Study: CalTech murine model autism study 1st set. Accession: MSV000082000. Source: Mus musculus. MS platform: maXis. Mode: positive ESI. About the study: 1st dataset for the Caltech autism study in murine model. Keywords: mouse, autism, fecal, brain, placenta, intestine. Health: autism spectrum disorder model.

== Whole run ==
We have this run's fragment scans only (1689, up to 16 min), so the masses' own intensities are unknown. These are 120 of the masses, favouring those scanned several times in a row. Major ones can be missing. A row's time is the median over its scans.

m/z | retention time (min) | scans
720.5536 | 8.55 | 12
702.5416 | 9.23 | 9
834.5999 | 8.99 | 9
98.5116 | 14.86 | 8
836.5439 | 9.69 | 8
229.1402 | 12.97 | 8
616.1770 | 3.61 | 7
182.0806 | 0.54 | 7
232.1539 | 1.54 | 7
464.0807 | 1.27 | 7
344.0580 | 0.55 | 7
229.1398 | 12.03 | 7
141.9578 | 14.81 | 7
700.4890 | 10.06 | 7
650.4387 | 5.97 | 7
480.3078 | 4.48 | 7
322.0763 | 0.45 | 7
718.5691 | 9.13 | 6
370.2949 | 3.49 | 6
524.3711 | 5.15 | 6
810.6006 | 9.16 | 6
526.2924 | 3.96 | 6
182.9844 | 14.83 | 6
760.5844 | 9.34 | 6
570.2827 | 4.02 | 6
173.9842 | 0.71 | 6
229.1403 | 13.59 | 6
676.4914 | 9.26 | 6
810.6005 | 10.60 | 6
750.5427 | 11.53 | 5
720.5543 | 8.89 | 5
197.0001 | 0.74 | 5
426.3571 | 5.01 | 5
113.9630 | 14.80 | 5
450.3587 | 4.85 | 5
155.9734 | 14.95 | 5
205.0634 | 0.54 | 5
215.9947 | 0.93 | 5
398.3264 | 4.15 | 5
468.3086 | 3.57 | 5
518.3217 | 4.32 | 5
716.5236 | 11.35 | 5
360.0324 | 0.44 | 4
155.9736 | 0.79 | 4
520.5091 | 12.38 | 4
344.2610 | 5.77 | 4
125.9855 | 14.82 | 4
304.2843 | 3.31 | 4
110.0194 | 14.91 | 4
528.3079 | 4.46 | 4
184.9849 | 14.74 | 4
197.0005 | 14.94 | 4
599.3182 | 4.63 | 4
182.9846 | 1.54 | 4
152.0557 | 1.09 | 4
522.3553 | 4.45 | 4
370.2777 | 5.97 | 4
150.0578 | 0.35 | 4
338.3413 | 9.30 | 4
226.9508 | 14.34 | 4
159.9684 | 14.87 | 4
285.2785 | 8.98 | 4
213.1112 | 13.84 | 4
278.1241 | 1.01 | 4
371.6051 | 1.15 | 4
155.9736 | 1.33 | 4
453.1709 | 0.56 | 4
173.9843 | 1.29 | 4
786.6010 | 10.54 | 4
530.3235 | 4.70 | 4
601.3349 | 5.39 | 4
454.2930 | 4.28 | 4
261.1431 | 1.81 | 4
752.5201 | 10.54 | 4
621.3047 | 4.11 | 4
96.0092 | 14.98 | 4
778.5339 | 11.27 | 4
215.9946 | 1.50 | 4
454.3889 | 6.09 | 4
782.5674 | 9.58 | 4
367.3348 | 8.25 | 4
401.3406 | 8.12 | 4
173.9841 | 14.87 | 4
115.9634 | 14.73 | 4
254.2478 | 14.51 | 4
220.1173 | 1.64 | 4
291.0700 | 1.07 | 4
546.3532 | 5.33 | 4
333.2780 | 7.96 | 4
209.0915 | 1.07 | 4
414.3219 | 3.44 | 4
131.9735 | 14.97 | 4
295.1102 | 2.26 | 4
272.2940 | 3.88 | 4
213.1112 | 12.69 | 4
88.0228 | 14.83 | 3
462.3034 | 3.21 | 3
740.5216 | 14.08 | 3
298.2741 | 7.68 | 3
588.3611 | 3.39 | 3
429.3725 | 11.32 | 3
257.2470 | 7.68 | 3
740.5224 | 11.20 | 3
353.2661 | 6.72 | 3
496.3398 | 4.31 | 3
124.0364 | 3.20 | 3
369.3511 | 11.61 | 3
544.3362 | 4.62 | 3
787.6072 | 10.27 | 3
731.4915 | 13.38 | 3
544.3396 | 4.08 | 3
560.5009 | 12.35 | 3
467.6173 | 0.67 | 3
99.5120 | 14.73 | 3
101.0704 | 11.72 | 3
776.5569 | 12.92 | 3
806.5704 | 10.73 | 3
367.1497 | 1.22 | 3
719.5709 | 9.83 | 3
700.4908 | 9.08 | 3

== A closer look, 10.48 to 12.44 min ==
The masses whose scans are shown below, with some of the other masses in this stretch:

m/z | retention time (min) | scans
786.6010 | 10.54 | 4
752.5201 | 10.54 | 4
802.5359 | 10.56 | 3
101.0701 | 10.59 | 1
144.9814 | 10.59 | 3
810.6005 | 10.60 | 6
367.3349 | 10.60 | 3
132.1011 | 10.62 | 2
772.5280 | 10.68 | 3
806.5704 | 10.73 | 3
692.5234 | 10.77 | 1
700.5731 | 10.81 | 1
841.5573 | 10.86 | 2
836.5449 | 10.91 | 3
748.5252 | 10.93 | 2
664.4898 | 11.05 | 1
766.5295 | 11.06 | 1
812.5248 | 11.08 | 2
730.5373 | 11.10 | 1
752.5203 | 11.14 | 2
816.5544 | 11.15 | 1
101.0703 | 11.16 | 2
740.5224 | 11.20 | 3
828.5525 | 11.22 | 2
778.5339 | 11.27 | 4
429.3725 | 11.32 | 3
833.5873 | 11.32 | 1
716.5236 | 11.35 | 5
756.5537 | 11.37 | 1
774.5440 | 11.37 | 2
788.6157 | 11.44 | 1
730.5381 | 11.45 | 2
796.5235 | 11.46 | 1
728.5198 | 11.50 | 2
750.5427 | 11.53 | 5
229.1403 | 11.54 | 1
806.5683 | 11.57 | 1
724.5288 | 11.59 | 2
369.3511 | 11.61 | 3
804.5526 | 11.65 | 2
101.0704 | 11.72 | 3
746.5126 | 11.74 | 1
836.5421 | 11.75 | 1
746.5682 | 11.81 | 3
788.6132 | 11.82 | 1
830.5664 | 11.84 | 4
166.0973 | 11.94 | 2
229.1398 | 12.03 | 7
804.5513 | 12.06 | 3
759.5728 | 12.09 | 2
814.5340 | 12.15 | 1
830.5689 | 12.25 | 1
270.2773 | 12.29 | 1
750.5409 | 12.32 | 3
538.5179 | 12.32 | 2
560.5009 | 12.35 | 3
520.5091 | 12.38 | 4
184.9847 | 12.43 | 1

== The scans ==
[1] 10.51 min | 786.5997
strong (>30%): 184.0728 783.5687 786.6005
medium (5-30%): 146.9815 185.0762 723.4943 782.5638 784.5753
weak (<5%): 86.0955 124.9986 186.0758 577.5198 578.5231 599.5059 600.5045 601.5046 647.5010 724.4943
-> Ion formula C44H85NO8P+; adduct and structure open.
Fragment ions:
- m/z 124.9986 C2H6O4P+
- m/z 184.0728 C5H15NO4P+
- m/z 786.6005 C44H85NO8P+ (precursor)

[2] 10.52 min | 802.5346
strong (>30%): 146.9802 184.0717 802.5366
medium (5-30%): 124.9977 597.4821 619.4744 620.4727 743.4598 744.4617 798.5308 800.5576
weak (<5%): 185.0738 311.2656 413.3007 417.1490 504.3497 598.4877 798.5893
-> Ion formula C44H78NNaO8P+; adduct and structure open.
Fragment ions:
- m/z 743.4598 C41H69NaO8P+
- m/z 802.5366 C44H78NNaO8P+ (precursor)

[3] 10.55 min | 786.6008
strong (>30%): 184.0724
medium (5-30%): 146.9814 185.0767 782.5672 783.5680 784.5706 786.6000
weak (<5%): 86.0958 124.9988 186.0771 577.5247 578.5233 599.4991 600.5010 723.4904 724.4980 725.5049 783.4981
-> Tentative composition C44H85NO8P+. Class: Glycerophospholipids. A better scan would help confirm this.
Fragment ions:
- m/z 184.0724 C5H15NO4P+
- m/z 786.6000 C44H85NO8P+ (precursor)

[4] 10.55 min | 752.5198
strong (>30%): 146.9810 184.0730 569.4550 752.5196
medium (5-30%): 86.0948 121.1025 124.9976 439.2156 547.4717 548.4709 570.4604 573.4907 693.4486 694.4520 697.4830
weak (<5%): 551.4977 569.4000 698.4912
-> Tentative composition C42H75NO8P+.
Fragment ions:
- m/z 184.0730 C5H15NO4P+
- m/z 547.4717 C35H63O4+
- m/z 569.4550 C37H61O4+
- m/z 573.4907 C40H63NO+•
- m/z 693.4486 C39H66O8P+
- m/z 694.4520 C39H67O8P+•
- m/z 697.4830 C42H68NO5P+•
- m/z 698.4912 C42H69NO5P+
- m/z 752.5196 C42H75NO8P+ (precursor)

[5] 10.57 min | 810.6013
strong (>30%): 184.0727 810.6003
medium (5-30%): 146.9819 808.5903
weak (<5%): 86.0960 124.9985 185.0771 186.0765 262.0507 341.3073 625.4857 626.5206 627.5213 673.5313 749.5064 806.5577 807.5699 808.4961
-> Likely formula C46H84NO8P ([M+H]+, ion C46H85NO8P+). A better scan would help confirm this.
Fragment ions:
- m/z 184.0727 C5H15NO4P+
- m/z 810.6003 C46H85NO8P+ (precursor)

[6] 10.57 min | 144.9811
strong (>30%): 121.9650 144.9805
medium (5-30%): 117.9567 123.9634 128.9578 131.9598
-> Reads as inorganic or metal-containing ion.

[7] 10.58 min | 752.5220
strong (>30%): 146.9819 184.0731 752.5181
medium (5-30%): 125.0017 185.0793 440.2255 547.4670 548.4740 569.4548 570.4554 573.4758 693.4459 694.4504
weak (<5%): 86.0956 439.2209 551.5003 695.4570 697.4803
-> Tentative composition C42H75NO8P+.
Fragment ions:
- m/z 86.0956 C5H12N+
- m/z 184.0731 C5H15NO4P+
- m/z 551.5003 C35H67O4+
- m/z 693.4459 C39H66O8P+
- m/z 697.4803 C39H70O8P+
- m/z 752.5181 C42H75NO8P+ (precursor)

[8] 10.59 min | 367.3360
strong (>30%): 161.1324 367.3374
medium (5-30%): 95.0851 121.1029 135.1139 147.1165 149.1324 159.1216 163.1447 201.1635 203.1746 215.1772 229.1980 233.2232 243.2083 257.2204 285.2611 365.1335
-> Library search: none. No formula scored well. Fragments with one fitting formula: 161.1324 C12H17+, 149.1324 C11H17+, 147.1165 C11H15+, 95.0851 C7H11+.

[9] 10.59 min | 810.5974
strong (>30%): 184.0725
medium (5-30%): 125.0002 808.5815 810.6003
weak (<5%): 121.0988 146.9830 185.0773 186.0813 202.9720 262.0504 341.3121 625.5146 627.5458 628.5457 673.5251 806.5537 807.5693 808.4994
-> Likely formula C46H84NO8P ([M+H]+, ion C46H85NO8P+). Class: Glycerophospholipids.
Fragment ions:
- m/z 125.0002 C2H6O4P+
- m/z 184.0725 C5H15NO4P+
- m/z 810.6003 C46H85NO8P+ (precursor)

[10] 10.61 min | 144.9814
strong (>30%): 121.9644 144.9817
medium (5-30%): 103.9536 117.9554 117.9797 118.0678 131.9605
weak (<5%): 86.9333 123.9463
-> Reads as inorganic or metal-containing ion.

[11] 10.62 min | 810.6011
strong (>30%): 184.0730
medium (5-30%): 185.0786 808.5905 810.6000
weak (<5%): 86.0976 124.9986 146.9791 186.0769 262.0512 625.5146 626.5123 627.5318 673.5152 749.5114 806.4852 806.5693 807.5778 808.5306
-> Likely formula C46H84NO8P ([M+H]+, ion C46H85NO8P+). A better scan would help confirm this.
Fragment ions:
- m/z 184.0730 C5H15NO4P+
- m/z 810.6000 C46H85NO8P+ (precursor)

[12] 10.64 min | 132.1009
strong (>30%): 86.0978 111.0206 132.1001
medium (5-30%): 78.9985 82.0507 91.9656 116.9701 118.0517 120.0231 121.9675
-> Ion formula C6H14NO2+; adduct and structure open.

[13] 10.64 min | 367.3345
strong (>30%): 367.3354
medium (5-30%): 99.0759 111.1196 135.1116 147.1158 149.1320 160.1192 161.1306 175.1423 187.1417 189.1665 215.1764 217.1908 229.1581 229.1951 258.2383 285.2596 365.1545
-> Tentative composition C27H43+. A better scan would help confirm this.

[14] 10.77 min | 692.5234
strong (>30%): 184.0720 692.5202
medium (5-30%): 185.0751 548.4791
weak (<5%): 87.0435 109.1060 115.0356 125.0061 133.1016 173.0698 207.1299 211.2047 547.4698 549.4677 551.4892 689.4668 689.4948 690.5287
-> PC 29:0, C37H74NO8P, [M+H]+; phosphatidylcholine by its class-specific fragments.
Fragment ions:
- m/z 184.0720 C5H15NO4P+
- m/z 547.4698 C35H63O4+
- m/z 548.4791 C31H67NO4P+
- m/z 692.5202 C37H75NO8P+ (precursor)

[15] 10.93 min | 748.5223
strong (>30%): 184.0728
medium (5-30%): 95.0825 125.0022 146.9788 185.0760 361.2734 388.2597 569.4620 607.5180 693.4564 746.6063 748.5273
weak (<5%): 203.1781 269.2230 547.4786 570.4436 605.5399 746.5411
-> Tentative composition C43H75NO7P+. A better scan would help confirm this.
Fragment ions:
- m/z 184.0728 C5H15NO4P+
- m/z 361.2734 C23H37O3+
- m/z 388.2597 C20H39NO4P+
- m/z 607.5180 C38H72O3P+
- m/z 748.5273 C43H75NO7P+ (precursor)

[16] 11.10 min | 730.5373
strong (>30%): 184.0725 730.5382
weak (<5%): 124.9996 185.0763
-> Likely formula C40H76NO8P ([M+H]+, ion C40H77NO8P+). Class: Glycerophospholipids.
Fragment ions:
- m/z 184.0725 C5H15NO4P+

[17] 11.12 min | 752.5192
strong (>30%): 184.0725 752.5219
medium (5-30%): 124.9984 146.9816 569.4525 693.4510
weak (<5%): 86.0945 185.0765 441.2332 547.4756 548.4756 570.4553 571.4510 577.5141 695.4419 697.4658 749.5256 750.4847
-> Appears at about the same time as scan 16, and the two masses fit one molecule, C40H76NO8P, as [M+H]+ there and [M+Na]+ here. That would make the ion C40H76NNaO8P+.
Fragment ions:
- m/z 146.9816 C2H5NaO4P+
- m/z 752.5219 C40H76NNaO8P+ (precursor)

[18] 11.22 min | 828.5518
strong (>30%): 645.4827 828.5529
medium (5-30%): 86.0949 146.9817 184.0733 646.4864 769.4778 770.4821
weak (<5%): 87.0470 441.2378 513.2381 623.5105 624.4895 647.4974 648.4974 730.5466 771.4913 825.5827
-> Ion formula C46H80NNaO8P+; adduct and structure open.
Fragment ions:
- m/z 146.9817 C2H5NaO4P+
- m/z 513.2381 C27H39NaO6P+
- m/z 623.5105 C36H73NaO4P+
- m/z 648.4974 C42H66NO4+
- m/z 730.5466 C42H78NNaO5P+
- m/z 769.4778 C43H71NaO8P+
- m/z 771.4913 C43H73NaO8P+
- m/z 828.5529 C46H80NNaO8P+ (precursor)

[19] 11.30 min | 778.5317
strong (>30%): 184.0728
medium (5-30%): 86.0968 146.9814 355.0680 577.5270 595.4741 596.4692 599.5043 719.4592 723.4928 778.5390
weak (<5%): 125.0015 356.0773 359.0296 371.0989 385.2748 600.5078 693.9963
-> Lipid PC 36:6 (C44H76NO8P, [M+H]+); chains and positions are not fixed.
Fragment ions:
- m/z 86.0968 C5H12N+
- m/z 184.0728 C5H15NO4P+
- m/z 723.4928 C41H72O8P+
- m/z 778.5390 C44H77NO8P+ (precursor)

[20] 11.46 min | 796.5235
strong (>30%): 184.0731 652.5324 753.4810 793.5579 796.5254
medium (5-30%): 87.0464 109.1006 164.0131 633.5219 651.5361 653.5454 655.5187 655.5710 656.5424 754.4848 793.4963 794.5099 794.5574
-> Ion formula C45H76NNaO7P+; adduct and structure open. Class: Glycerophospholipids. This ion alone may not settle the call.
Fragment ions:
- m/z 109.1006 C8H13+
- m/z 653.5454 C41H74NaO4+
- m/z 753.4810 C43H71NaO7P+
- m/z 796.5254 C45H76NNaO7P+ (precursor)

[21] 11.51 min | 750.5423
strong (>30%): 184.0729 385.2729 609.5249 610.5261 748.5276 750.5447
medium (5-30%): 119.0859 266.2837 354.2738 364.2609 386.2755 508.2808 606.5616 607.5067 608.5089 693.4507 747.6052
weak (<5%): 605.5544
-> Ion formula C43H77NO7P+; adduct and structure open.
Fragment ions:
- m/z 119.0859 C9H11+
- m/z 184.0729 C5H15NO4P+
- m/z 266.2837 C18H36N+
- m/z 385.2729 C25H37O3+
- m/z 508.2808 C27H43NO6P+
- m/z 606.5616 C42H72NO+
- m/z 609.5249 C41H69O3+
- m/z 750.5447 C43H77NO7P+ (precursor)

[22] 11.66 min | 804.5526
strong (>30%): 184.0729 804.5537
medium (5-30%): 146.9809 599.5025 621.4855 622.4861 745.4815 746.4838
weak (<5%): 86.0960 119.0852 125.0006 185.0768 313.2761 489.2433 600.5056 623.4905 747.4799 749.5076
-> Ion formula C44H80NNaO8P+; adduct and structure open.
Fragment ions:
- m/z 86.0960 C5H12N+
- m/z 119.0852 C9H11+
- m/z 146.9809 C2H5NaO4P+
- m/z 599.5025 C39H67O4+
- m/z 804.5537 C44H80NNaO8P+ (precursor)

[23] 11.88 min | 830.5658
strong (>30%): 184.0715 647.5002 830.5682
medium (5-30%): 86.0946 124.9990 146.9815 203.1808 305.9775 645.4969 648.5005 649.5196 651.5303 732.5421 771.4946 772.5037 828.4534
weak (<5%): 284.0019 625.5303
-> Ion formula C46H82NNaO8P+; adduct and structure open.
Fragment ions:
- m/z 146.9815 C2H5NaO4P+
- m/z 649.5196 C43H69O4+
- m/z 771.4946 C43H73NaO8P+
- m/z 830.5682 C46H82NNaO8P+ (precursor)

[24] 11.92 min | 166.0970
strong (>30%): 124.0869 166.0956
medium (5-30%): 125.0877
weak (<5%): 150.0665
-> Likely formula C8H11N3O ([M+H]+, ion C8H12N3O+).
Fragment ions:
- m/z 124.0869 C6H10N3+
- m/z 150.0665 C7H8N3O+
- m/z 166.0956 C8H12N3O+ (precursor)
Ranked candidates for C8H11N3O [M+H]+:
- N-(2,5-dimethylpyrimidin-4-yl)acetamide, CC(=O)Nc1nc(C)ncc1C (in silico) (0.08)
- N-(2,6-dimethylpyrimidin-4-yl)acetamide, CC(=O)Nc1cc(C)nc(C)n1 (in silico) (0.06)
- N-(4,6-dimethylpyrimidin-2-yl)acetamide, CC(=O)Nc1nc(C)cc(C)n1 (0.06)
- not listed (0.80)

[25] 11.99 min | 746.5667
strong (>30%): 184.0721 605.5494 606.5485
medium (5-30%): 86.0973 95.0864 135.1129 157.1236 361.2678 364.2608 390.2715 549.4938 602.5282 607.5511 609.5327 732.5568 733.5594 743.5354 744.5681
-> Ion formula C41H81NO8P+; adduct and structure open.
Fragment ions:
- m/z 184.0721 C5H15NO4P+
- m/z 605.5494 C39H73O4+
- m/z 609.5327 C38H74O3P+

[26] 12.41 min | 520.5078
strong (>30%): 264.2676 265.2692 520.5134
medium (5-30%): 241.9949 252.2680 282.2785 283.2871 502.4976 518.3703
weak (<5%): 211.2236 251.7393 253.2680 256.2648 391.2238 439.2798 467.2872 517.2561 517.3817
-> The fragments point to ceramide: Cer 18:1;O2/16:0, C34H67NO3, [M+H-H2O]+.
Fragment ions:
- m/z 252.2680 C17H34N+
- m/z 264.2676 C18H34N+
- m/z 282.2785 C18H36NO+
- m/z 502.4976 C34H64NO+
- m/z 520.5134 C34H66NO2+ (precursor)

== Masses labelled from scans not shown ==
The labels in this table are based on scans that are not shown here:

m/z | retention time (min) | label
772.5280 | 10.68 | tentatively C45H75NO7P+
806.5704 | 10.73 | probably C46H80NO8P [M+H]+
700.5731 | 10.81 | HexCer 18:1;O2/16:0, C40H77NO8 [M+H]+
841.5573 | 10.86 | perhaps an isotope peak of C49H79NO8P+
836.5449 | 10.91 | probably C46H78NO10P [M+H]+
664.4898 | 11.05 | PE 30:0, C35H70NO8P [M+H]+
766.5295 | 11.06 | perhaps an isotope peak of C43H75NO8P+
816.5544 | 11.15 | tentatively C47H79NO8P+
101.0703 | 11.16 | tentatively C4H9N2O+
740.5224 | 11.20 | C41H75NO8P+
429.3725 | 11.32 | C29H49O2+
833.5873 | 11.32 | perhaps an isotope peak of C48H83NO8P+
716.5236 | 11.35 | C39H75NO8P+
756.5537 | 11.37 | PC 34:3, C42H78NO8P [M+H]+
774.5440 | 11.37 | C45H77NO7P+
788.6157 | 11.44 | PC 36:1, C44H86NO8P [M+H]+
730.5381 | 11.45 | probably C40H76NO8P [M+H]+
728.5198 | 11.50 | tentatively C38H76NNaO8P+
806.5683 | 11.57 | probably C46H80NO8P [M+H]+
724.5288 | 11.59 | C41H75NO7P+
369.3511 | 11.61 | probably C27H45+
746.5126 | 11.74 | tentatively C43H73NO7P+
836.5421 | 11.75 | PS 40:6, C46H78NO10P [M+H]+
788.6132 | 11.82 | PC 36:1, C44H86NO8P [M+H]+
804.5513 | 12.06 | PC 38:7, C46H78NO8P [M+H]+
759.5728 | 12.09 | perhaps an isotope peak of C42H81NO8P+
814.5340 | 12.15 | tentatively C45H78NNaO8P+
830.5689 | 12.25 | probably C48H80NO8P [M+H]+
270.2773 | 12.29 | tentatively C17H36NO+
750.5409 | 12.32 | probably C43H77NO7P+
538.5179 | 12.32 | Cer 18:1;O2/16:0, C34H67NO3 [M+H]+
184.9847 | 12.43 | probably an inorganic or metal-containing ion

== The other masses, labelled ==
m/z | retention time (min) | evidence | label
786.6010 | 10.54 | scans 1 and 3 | C44H85NO8P+
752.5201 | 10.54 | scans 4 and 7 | tentatively C42H75NO8P+
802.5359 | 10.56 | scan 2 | C44H78NNaO8P+
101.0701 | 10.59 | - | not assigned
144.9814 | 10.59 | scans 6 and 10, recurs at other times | probably an inorganic or metal-containing ion (perhaps background, or a peak's tail)
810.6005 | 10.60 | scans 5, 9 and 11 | probably C46H84NO8P [M+H]+
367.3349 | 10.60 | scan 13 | tentatively C27H43+
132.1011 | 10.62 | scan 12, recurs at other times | probably C6H14NO2+ (perhaps background, or a peak's tail)
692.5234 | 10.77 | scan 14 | PC 29:0, C37H74NO8P [M+H]+
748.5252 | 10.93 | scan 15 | tentatively C43H75NO7P+
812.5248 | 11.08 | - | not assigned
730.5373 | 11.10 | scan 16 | probably C40H76NO8P [M+H]+
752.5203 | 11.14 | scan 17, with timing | probably [M+Na]+ of the molecule that gives 730.5373 (C40H76NO8P)
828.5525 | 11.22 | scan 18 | C46H80NNaO8P+
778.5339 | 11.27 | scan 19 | PC 36:6, C44H76NO8P [M+H]+
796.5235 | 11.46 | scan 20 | probably C45H76NNaO7P+
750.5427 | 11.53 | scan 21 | C43H77NO7P+
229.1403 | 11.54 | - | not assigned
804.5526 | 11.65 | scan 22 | C44H80NNaO8P+
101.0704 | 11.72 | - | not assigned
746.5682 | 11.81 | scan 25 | C41H81NO8P+
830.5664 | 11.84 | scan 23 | C46H82NNaO8P+
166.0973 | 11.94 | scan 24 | probably C8H11N3O [M+H]+
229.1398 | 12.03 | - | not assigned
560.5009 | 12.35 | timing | probably [M+Na]+ of the molecule that gives 538.5179 (Cer 18:1;O2/16:0)
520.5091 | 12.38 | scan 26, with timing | probably [M+H-H2O]+ of the molecule that gives 538.5179 (Cer 18:1;O2/16:0)

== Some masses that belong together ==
- At 11.10 min, 2 masses probably come from one molecule, C40H76NO8P: 730.5373 [M+H]+ and 752.5203 [M+Na]+.
- At 12.32 min, 3 masses probably come from one molecule, Cer 18:1;O2/16:0 (C34H67NO3): 538.5179 [M+H]+, 560.5009 [M+Na]+ and 520.5091 [M+H-H2O]+.